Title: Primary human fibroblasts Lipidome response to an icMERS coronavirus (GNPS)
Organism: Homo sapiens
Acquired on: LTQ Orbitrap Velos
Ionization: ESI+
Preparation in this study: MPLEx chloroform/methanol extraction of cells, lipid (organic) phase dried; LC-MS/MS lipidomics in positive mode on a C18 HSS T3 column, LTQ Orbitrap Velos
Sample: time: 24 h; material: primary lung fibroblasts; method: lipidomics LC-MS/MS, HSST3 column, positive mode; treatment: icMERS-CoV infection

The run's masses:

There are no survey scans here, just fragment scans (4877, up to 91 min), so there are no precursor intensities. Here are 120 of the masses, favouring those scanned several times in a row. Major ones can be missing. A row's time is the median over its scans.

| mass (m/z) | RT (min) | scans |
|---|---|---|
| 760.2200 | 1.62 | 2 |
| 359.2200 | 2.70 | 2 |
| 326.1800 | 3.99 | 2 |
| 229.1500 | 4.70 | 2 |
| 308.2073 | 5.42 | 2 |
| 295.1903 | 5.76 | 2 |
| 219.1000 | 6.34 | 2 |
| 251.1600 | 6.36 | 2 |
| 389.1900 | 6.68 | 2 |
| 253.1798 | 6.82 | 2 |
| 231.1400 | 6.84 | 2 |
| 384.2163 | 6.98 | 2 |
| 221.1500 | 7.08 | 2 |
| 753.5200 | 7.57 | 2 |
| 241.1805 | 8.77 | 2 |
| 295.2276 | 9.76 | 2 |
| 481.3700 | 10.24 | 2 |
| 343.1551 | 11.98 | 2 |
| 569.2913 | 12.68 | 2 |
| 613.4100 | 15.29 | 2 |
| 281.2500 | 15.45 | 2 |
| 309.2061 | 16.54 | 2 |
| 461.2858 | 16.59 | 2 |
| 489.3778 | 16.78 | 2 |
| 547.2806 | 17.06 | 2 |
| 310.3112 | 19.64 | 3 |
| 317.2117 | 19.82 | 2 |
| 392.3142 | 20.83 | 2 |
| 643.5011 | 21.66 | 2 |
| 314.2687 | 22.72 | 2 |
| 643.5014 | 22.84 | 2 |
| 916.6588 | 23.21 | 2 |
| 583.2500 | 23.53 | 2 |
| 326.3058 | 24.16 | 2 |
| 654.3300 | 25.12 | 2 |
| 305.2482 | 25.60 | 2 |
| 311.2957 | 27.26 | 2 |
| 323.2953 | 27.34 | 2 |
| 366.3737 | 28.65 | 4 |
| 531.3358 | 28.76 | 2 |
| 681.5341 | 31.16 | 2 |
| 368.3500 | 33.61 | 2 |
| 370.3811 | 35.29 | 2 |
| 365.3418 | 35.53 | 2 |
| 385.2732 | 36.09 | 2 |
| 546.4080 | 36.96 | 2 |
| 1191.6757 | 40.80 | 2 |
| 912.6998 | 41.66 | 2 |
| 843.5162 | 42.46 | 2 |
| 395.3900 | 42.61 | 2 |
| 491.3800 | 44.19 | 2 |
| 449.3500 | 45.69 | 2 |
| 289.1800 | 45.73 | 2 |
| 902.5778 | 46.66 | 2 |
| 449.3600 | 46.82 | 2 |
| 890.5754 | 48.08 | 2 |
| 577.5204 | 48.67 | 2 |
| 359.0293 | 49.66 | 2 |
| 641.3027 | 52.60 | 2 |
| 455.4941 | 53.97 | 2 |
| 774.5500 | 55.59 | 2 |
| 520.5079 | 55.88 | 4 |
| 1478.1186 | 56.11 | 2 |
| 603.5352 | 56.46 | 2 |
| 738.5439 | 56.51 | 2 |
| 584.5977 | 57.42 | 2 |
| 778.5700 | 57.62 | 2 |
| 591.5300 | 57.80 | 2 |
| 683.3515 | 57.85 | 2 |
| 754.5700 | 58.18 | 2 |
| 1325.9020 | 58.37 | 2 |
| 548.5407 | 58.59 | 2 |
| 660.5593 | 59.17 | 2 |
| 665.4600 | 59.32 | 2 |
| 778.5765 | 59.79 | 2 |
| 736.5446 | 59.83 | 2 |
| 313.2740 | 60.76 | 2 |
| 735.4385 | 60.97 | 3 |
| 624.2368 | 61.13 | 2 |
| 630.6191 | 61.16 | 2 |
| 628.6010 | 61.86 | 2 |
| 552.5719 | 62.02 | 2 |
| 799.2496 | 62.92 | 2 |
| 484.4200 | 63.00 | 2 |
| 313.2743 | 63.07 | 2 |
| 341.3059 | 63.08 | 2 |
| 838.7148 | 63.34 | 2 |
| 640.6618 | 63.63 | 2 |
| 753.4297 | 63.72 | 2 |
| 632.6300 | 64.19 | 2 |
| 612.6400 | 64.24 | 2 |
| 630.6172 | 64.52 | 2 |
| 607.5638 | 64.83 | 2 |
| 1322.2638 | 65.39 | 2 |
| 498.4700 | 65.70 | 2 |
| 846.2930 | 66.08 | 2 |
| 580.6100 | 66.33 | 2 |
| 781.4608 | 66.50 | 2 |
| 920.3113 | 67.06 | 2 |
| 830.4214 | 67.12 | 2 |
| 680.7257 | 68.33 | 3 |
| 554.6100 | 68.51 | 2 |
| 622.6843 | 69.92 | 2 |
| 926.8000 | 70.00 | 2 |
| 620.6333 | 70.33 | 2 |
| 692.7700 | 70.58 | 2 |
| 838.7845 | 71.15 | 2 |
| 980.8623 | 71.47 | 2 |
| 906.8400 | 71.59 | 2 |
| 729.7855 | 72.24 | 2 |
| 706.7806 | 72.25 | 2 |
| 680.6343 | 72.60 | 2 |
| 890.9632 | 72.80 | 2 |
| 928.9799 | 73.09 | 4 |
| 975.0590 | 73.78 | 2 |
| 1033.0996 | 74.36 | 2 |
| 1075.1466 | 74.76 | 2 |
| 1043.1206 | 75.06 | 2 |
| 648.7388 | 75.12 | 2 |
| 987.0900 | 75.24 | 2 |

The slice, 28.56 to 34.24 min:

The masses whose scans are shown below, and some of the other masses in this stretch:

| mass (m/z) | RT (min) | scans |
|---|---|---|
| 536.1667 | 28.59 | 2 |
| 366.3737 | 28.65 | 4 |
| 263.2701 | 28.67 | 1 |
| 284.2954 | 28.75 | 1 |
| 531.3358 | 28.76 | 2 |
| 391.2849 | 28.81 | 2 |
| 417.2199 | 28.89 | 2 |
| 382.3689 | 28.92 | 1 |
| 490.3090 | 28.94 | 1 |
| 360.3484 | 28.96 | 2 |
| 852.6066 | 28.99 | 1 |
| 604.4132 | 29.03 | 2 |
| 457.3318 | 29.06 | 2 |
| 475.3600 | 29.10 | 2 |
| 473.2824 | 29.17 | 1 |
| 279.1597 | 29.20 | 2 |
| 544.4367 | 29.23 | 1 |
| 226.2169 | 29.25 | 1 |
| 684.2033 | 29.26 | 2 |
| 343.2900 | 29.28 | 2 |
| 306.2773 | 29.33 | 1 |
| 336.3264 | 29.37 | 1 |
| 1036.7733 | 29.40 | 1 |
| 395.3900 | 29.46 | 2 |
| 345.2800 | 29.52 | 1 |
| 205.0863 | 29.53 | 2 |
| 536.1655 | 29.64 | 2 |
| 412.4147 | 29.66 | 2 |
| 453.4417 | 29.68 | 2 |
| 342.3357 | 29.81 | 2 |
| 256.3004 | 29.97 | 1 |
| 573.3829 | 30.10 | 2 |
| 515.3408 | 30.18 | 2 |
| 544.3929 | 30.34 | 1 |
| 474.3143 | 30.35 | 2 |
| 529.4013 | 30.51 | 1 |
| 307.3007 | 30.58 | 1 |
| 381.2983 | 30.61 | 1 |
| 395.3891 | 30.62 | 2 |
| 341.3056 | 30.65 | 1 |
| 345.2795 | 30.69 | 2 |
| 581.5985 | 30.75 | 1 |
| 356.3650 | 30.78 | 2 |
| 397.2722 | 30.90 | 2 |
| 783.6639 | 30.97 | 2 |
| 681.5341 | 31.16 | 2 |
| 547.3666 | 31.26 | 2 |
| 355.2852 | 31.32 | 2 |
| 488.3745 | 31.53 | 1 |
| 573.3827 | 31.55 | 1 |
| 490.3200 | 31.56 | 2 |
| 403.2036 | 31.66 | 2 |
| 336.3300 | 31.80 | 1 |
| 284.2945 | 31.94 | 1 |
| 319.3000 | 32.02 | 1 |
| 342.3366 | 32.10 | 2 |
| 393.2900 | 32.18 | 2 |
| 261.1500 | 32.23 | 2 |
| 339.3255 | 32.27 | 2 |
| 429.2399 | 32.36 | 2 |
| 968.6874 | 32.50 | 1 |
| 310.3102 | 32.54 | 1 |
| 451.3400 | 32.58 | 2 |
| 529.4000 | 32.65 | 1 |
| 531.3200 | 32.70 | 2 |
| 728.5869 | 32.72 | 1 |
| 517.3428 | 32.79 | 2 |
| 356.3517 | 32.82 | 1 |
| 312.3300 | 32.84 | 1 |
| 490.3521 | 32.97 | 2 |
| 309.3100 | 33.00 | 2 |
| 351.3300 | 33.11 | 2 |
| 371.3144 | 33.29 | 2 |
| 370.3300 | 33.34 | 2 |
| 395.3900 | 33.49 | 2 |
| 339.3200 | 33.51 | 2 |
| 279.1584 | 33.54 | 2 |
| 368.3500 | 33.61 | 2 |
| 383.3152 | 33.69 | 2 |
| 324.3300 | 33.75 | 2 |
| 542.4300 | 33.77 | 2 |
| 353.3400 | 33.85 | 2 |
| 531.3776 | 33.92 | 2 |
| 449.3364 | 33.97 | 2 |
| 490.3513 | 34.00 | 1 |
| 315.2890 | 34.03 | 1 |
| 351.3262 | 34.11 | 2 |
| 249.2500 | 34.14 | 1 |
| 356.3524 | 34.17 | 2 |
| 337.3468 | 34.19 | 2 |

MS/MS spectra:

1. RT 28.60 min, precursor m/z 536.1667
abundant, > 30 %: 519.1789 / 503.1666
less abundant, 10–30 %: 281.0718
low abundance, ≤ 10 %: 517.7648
Likely siloxane background ion. This scan alone may not settle the call.

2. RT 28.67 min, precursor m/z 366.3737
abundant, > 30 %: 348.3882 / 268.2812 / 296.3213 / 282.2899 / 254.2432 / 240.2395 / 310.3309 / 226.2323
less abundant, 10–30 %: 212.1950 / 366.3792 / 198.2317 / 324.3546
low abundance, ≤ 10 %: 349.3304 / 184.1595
Composition C24H48NO+; not identified further. This scan alone may not settle the call. Some main peaks are unassigned, so the spectrum may be mixed.

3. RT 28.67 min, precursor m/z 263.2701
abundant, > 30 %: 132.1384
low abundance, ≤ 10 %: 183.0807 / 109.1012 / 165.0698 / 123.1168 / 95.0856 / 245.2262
Tentative composition C14H35N2O2+.
Assigned peaks:
- m/z 109.1012 C8H13+
- m/z 132.1384 C7H18NO+

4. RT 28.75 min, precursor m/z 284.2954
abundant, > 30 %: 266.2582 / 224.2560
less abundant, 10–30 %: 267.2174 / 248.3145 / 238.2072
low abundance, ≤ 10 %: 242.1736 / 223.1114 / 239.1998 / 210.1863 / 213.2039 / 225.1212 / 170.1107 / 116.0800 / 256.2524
Tentative composition C18H38NO+.

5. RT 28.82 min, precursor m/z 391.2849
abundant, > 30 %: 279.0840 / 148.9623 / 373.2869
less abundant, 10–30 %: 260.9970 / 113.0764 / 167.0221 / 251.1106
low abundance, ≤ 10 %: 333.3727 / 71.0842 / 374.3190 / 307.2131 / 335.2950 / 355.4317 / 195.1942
Tentative composition C24H39O4+. This scan alone may not settle the call. Some main peaks are unassigned, so the spectrum may be mixed.

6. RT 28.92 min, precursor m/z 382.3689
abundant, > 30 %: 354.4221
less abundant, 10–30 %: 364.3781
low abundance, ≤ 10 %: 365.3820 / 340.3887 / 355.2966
Tentative composition C24H48NO2+. Some main peaks are unassigned, so the spectrum may be mixed.

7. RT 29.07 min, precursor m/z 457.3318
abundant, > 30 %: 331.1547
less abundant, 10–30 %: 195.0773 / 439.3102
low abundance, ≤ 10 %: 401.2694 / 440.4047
Tentative composition C29H45O4+. This scan alone may not settle the call. Some main peaks are unassigned, so the spectrum may be mixed.

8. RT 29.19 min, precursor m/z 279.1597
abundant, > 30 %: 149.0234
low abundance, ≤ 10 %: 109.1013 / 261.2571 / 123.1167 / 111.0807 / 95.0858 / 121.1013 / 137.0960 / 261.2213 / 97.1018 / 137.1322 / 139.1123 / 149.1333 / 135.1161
[M+H]+ of C16H22O4; a weak lead is Octyl hydrogen phthalate, CCCCCCCCOC(=O)c1ccccc1C(=O)O or something close to it.
Chance of each structure for C16H22O4 [M+H]+:
- Octyl hydrogen phthalate, CCCCCCCCOC(=O)c1ccccc1C(=O)O 0.17
- MEHP, CCCCC(CC)COC(=O)c1ccccc1C(=O)O 0.12
- Dibutyl phthalate, CCCCOC(=O)c1ccccc1C(=O)OCCCC 0.12
- Diisobutyl phthalate, CC(C)COC(=O)c1ccccc1C(=O)OCC(C)C 0.10
- something else 0.49
Assigned peaks:
- m/z 95.0858 C7H11+
- m/z 109.1013 C8H13+
- m/z 111.0807 C7H11O+
- m/z 121.1013 C9H13+
- m/z 123.1167 C9H15+
- m/z 137.0960 C9H13O+
- m/z 149.0234 C8H5O3+

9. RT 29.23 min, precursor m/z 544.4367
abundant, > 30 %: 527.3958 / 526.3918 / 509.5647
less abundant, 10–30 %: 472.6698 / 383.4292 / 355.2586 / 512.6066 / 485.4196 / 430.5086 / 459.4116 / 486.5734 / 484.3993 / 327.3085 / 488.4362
Tentative composition C34H58NO4+.

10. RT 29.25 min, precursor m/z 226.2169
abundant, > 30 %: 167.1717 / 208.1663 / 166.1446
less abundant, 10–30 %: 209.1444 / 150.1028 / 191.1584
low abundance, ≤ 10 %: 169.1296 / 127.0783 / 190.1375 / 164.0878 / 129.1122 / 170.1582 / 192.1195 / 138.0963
Tentative composition C14H28NO+. This scan alone may not settle the call. Some main peaks are unassigned, so the spectrum may be mixed.

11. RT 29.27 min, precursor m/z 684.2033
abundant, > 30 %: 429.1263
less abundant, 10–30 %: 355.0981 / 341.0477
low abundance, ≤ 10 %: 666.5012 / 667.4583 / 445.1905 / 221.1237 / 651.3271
Likely siloxane background ion. This scan alone may not settle the call.

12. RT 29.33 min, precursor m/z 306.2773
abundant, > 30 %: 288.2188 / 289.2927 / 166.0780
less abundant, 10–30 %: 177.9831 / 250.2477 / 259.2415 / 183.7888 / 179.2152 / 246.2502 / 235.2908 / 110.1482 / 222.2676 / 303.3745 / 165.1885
Tentative composition C18H37NNaO+. Another ion of the same compound would help confirm this.

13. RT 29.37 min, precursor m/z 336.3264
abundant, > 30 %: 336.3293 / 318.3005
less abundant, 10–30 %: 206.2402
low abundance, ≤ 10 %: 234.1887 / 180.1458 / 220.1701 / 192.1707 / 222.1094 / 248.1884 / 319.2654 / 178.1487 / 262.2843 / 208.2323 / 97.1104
Tentative composition C22H42NO+. This scan alone may not settle the call.

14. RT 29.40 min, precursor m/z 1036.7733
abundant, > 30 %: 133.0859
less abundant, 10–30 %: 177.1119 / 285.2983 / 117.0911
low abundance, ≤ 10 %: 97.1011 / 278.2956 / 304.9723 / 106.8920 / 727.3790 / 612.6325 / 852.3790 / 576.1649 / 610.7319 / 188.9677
Likely formula C52H106O18 ([M+NH4]+, ion C52H110NO18+). This scan alone may not settle the call.
Chance of each structure for C52H106O18 [M+NH4]+:
- CCCCCCCCCCCCCCCCCCOCCOCCOCCOCCOCCOCCOCCOCCOCCOCCOCCOCCOCCOCCOCCOCCOCCO 0.35
- something else 0.65
Assigned peaks:
- m/z 97.1011 C7H13+
- m/z 117.0911 C6H13O2+
- m/z 133.0859 C6H13O3+
- m/z 177.1119 C8H17O4+
- m/z 612.6325 C39H82NO3+

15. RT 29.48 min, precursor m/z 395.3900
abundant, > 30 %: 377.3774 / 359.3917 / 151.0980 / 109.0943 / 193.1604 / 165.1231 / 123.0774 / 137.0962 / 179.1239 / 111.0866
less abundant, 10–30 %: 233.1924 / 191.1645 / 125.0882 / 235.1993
Tentative composition C26H51O2+. Some main peaks are unassigned, so the spectrum may be mixed.

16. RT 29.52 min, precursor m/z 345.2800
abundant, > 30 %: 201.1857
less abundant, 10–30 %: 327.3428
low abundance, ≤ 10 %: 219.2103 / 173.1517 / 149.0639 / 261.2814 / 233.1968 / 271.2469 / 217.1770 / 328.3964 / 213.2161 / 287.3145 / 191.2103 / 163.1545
Composition C23H37O2+; not identified further. This scan alone may not settle the call.
Assigned peaks:
- m/z 201.1857 C12H25O2+
- m/z 219.2103 C16H27+

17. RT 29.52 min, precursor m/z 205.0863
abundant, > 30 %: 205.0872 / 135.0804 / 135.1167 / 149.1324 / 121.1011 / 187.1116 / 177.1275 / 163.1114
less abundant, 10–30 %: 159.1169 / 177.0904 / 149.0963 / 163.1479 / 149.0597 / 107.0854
Composition C12H13O3+; not identified further.

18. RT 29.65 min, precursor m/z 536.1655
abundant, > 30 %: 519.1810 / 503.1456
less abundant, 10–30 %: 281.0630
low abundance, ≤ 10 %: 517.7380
Likely siloxane background ion. This scan alone may not settle the call.

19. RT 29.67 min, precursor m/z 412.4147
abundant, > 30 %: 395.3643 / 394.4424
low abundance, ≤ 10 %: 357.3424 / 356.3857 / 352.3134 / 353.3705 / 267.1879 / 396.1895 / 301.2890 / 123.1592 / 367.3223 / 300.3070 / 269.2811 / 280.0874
Tentative composition C26H54NO2+. This scan alone may not settle the call. Some main peaks are unassigned, so the spectrum may be mixed.

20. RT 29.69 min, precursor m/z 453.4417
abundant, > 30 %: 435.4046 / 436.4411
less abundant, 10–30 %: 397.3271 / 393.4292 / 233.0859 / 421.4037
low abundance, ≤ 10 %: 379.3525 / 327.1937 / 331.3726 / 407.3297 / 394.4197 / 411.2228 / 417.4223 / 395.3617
Tentative composition C28H57N2O2+. This scan alone may not settle the call.
Assigned peaks:
- m/z 395.3617 C24H47N2O2+ (C4H10 lost)
- m/z 417.4223 C28H53N2+ (2 H2O lost)

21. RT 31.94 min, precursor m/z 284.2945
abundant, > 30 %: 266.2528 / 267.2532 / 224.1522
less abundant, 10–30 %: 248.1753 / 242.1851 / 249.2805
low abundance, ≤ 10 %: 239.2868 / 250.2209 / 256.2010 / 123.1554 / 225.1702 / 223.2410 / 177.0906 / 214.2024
Tentative composition C18H38NO+.

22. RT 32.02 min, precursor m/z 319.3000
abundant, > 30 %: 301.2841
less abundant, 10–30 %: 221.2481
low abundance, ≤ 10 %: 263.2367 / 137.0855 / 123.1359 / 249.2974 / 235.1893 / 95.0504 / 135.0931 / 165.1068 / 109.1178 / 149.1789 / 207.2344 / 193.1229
Tentative composition C22H39O+. Some main peaks are unassigned, so the spectrum may be mixed.

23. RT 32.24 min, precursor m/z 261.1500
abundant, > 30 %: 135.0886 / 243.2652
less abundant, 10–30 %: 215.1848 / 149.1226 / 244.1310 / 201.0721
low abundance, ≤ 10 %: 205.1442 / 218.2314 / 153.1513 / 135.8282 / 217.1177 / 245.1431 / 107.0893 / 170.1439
Composition C16H21O3+; not identified further. This scan alone may not settle the call. Some main peaks are unassigned, so the spectrum may be mixed.

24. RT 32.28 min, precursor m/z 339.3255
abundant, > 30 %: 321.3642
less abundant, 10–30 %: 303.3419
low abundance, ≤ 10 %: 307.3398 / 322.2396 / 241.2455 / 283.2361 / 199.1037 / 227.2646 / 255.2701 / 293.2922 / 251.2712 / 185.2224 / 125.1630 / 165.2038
Composition C22H43O2+; not identified further. This scan alone may not settle the call. Some main peaks are unassigned, so the spectrum may be mixed.

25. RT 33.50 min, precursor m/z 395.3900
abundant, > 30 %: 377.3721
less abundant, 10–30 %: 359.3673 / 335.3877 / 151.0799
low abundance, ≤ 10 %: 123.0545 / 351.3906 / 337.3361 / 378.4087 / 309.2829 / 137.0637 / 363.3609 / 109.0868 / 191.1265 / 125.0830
Composition C26H51O2+; not identified further. This scan alone may not settle the call. Some main peaks are unassigned, so the spectrum may be mixed.

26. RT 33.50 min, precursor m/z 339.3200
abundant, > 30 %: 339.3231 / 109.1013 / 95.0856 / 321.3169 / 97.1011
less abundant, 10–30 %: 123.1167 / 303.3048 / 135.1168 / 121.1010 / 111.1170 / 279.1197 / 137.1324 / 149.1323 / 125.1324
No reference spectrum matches. Formula: undetermined. By mass alone: 137.1324 C10H17+, 135.1168 C10H15+, 125.1324 C9H17+, 123.1167 C9H15+, 121.1010 C9H13+, 111.1170 C8H15+, 109.1013 C8H13+, 97.1011 C7H13+, 95.0856 C7H11+.

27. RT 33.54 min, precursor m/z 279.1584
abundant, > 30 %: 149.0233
[M+H]+ of C16H22O4; a weak lead is Dibutyl phthalate, CCCCOC(=O)c1ccccc1C(=O)OCCCC or something close to it.
Assigned peaks:
- m/z 149.0233 C8H5O3+

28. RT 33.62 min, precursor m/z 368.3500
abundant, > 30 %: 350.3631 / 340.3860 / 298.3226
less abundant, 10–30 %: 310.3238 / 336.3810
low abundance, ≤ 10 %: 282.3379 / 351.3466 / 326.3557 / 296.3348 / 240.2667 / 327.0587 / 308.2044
Tentative composition C23H46NO2+. This scan alone may not settle the call. Some main peaks are unassigned, so the spectrum may be mixed.

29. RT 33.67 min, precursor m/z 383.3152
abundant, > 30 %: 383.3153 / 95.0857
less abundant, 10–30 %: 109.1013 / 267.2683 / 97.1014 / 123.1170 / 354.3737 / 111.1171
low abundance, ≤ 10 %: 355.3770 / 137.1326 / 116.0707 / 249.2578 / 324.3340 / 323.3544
Tentative composition C23H43O4+.
Assigned peaks:
- m/z 95.0857 C7H11+
- m/z 97.1014 C7H13+
- m/z 109.1013 C8H13+
- m/z 111.1171 C8H15+
- m/z 123.1170 C9H15+
- m/z 137.1326 C10H17+
- m/z 249.2578 C18H33+
- m/z 267.2683 C18H35O+
- m/z 383.3153 C23H43O4+ (precursor)

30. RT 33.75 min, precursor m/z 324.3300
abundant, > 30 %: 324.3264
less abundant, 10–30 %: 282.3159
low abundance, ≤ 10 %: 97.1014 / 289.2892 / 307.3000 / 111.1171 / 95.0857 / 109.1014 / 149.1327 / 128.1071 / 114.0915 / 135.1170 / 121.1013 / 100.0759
Tentative composition C21H42NO+.
Assigned peaks:
- m/z 95.0857 C7H11+
- m/z 97.1014 C7H13+
- m/z 100.0759 C5H10NO+
- m/z 109.1014 C8H13+
- m/z 111.1171 C8H15+
- m/z 114.0915 C6H12NO+
- m/z 121.1013 C9H13+
- m/z 128.1071 C7H14NO+
- m/z 135.1170 C10H15+
- m/z 149.1327 C11H17+
- m/z 282.3159 C19H40N+ (C2H2O lost)
- m/z 289.2892 C21H37+ (H2O + NH3 lost)
- m/z 307.3000 C21H39O+ (NH3 lost)
- m/z 324.3264 C21H42NO+ (precursor)

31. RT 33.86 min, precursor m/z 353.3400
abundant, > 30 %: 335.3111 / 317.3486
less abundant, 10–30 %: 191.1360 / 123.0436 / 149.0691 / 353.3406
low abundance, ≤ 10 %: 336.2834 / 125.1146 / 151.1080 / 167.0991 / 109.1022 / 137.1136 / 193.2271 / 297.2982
Composition C23H45O2+; not identified further. This scan alone may not settle the call. Some main peaks are unassigned, so the spectrum may be mixed.

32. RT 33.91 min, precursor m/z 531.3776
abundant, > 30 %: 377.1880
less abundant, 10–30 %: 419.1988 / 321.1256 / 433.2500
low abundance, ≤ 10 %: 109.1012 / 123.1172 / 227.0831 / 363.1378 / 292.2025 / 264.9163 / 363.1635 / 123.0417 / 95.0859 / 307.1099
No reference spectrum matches. Formula: undetermined. By mass alone: 123.1172 C9H15+, 109.1012 C8H13+.

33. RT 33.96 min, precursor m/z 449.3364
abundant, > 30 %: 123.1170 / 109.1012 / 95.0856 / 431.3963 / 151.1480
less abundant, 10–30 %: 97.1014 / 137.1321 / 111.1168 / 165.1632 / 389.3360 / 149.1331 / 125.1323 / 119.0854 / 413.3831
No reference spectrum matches. Ranked ion formulas (unconfirmed): C26H45N2O4+, score 0.17. By mass alone: 151.1480 C11H19+, 149.1331 C11H17+, 137.1321 C10H17+, 125.1323 C9H17+, 123.1170 C9H15+, 119.0854 C9H11+, 111.1168 C8H15+, 109.1012 C8H13+, 97.1014 C7H13+, 95.0856 C7H11+.

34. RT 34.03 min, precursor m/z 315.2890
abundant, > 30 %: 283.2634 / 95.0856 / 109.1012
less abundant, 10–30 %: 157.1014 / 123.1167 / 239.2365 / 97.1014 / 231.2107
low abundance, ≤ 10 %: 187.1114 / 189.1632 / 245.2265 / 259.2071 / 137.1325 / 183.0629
[M+H]+ of C19H38O3; a weak lead is 2-methoxyethyl hexadecanoate, CCCCCCCCCCCCCCCC(=O)OCCOC or something close to it.
Chance of each structure for C19H38O3 [M+H]+:
- 2-methoxyethyl hexadecanoate, CCCCCCCCCCCCCCCC(=O)OCCOC 0.22
- something else 0.78
Assigned peaks:
- m/z 95.0856 C7H11+
- m/z 97.1014 C7H13+
- m/z 109.1012 C8H13+
- m/z 123.1167 C9H15+
- m/z 137.1325 C10H17+
- m/z 231.2107 C17H27+
- m/z 239.2365 C16H31O+ (C3H8O2 lost)
- m/z 245.2265 C18H29+
- m/z 283.2634 C18H35O2+ (CH4O lost)

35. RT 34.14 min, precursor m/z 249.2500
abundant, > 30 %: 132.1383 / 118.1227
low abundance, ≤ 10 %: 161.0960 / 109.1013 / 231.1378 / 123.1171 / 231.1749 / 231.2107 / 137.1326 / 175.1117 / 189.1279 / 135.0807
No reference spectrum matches. Formula: undetermined.

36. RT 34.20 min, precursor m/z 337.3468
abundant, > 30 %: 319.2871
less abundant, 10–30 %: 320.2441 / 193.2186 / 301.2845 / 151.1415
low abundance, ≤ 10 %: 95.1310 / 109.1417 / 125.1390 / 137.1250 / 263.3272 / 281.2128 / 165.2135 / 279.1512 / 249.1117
Composition C23H45O+; not identified further. This scan alone may not settle the call. Some main peaks are unassigned, so the spectrum may be mixed.

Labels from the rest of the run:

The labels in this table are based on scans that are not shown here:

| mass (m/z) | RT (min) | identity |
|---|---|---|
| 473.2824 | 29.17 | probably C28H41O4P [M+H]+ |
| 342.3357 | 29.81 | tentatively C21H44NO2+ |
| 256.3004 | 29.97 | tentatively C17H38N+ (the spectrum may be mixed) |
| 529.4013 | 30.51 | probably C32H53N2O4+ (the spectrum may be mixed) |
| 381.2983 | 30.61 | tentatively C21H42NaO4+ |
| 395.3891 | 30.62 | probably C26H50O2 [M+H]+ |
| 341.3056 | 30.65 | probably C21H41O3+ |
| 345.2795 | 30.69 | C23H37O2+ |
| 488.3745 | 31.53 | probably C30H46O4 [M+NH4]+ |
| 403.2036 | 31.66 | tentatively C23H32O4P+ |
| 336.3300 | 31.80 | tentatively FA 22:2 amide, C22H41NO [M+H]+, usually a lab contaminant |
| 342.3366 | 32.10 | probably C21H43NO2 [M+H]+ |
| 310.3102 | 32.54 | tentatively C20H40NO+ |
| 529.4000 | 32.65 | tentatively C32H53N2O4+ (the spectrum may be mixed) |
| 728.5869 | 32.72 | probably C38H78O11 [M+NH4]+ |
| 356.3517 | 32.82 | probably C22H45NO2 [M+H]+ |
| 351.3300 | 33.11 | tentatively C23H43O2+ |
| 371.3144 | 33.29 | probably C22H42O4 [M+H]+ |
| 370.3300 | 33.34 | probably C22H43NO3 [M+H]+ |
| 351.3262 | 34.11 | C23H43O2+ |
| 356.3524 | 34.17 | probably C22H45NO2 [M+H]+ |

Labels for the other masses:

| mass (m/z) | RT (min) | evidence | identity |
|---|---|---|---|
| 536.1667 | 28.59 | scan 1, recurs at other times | probably a siloxane background ion (perhaps background, or a peak's tail) |
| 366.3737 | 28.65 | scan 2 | probably C24H48NO+ (the spectrum may be mixed) |
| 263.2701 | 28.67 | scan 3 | tentatively C14H35N2O2+ |
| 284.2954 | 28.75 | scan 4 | tentatively C18H38NO+ |
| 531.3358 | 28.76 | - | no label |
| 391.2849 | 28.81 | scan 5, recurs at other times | tentatively C24H39O4+ (the spectrum may be mixed) (perhaps background, or a peak's tail) |
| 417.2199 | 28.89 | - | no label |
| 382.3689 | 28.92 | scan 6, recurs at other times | tentatively C24H48NO2+ (the spectrum may be mixed) (perhaps background, or a peak's tail) |
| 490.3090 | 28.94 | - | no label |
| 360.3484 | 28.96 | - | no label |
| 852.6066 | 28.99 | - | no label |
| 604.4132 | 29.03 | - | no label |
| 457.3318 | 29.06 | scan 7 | tentatively C29H45O4+ (the spectrum may be mixed) |
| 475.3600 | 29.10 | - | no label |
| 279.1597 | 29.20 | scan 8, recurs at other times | tentatively Octyl hydrogen phthalate or an isomer, C16H22O4 [M+H]+, usually a lab contaminant (perhaps background, or a peak's tail) |
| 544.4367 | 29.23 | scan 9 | tentatively C34H58NO4+ |
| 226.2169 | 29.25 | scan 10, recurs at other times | tentatively C14H28NO+ (the spectrum may be mixed) (perhaps background, or a peak's tail) |
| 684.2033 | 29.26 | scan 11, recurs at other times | probably a siloxane background ion (perhaps background, or a peak's tail) |
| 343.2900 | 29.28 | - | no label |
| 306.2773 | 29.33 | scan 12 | tentatively C18H37NNaO+ |
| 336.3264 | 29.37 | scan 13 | tentatively C22H42NO+ |
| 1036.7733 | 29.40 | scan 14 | probably C52H106O18 [M+NH4]+ |
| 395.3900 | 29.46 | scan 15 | tentatively C26H51O2+ (the spectrum may be mixed) |
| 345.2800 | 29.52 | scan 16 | probably C23H37O2+ |
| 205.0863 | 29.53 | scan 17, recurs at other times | probably C12H13O3+ (perhaps background, or a peak's tail) |
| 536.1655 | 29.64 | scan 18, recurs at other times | probably a siloxane background ion (perhaps background, or a peak's tail) |
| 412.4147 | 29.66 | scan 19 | tentatively C26H54NO2+ (the spectrum may be mixed) |
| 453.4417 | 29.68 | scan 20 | tentatively C28H57N2O2+ |
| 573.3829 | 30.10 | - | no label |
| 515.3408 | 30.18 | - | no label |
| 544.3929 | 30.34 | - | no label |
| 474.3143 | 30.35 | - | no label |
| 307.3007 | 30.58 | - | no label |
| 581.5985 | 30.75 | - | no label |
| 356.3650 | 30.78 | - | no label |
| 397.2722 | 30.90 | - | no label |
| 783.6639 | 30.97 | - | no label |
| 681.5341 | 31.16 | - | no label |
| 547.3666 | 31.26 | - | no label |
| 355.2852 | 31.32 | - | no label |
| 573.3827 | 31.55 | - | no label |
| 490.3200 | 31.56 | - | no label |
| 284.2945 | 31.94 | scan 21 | tentatively C18H38NO+ |
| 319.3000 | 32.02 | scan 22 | tentatively C22H39O+ (the spectrum may be mixed) |
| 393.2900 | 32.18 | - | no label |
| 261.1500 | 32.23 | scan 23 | probably C16H21O3+ (the spectrum may be mixed) |
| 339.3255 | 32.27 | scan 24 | probably C22H43O2+ (the spectrum may be mixed) |
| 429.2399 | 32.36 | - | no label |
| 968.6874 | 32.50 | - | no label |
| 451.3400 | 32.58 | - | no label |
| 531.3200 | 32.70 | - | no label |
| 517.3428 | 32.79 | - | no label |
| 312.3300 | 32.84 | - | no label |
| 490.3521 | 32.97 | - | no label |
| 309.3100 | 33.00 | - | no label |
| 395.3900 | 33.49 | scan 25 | probably C26H51O2+ (the spectrum may be mixed) |
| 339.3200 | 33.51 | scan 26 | no label |
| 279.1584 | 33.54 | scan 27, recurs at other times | tentatively Dibutyl phthalate or an isomer, C16H22O4 [M+H]+, usually a lab contaminant (perhaps background, or a peak's tail) |
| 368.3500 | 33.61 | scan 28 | tentatively C23H46NO2+ (the spectrum may be mixed) |
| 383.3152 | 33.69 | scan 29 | tentatively C23H43O4+ |
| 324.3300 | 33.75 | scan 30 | tentatively C21H42NO+ |
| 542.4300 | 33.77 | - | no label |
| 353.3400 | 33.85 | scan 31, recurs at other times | probably C23H45O2+ (the spectrum may be mixed) (perhaps background, or a peak's tail) |
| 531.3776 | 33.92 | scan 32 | no label |
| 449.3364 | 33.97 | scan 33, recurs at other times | no label (perhaps background, or a peak's tail) |
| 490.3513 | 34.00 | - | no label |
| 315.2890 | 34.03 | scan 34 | tentatively 2-methoxyethyl hexadecanoate or an isomer, C19H38O3 [M+H]+, usually a lab contaminant |
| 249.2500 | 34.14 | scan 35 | no label |
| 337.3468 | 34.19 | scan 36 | probably C23H45O+ (the spectrum may be mixed) |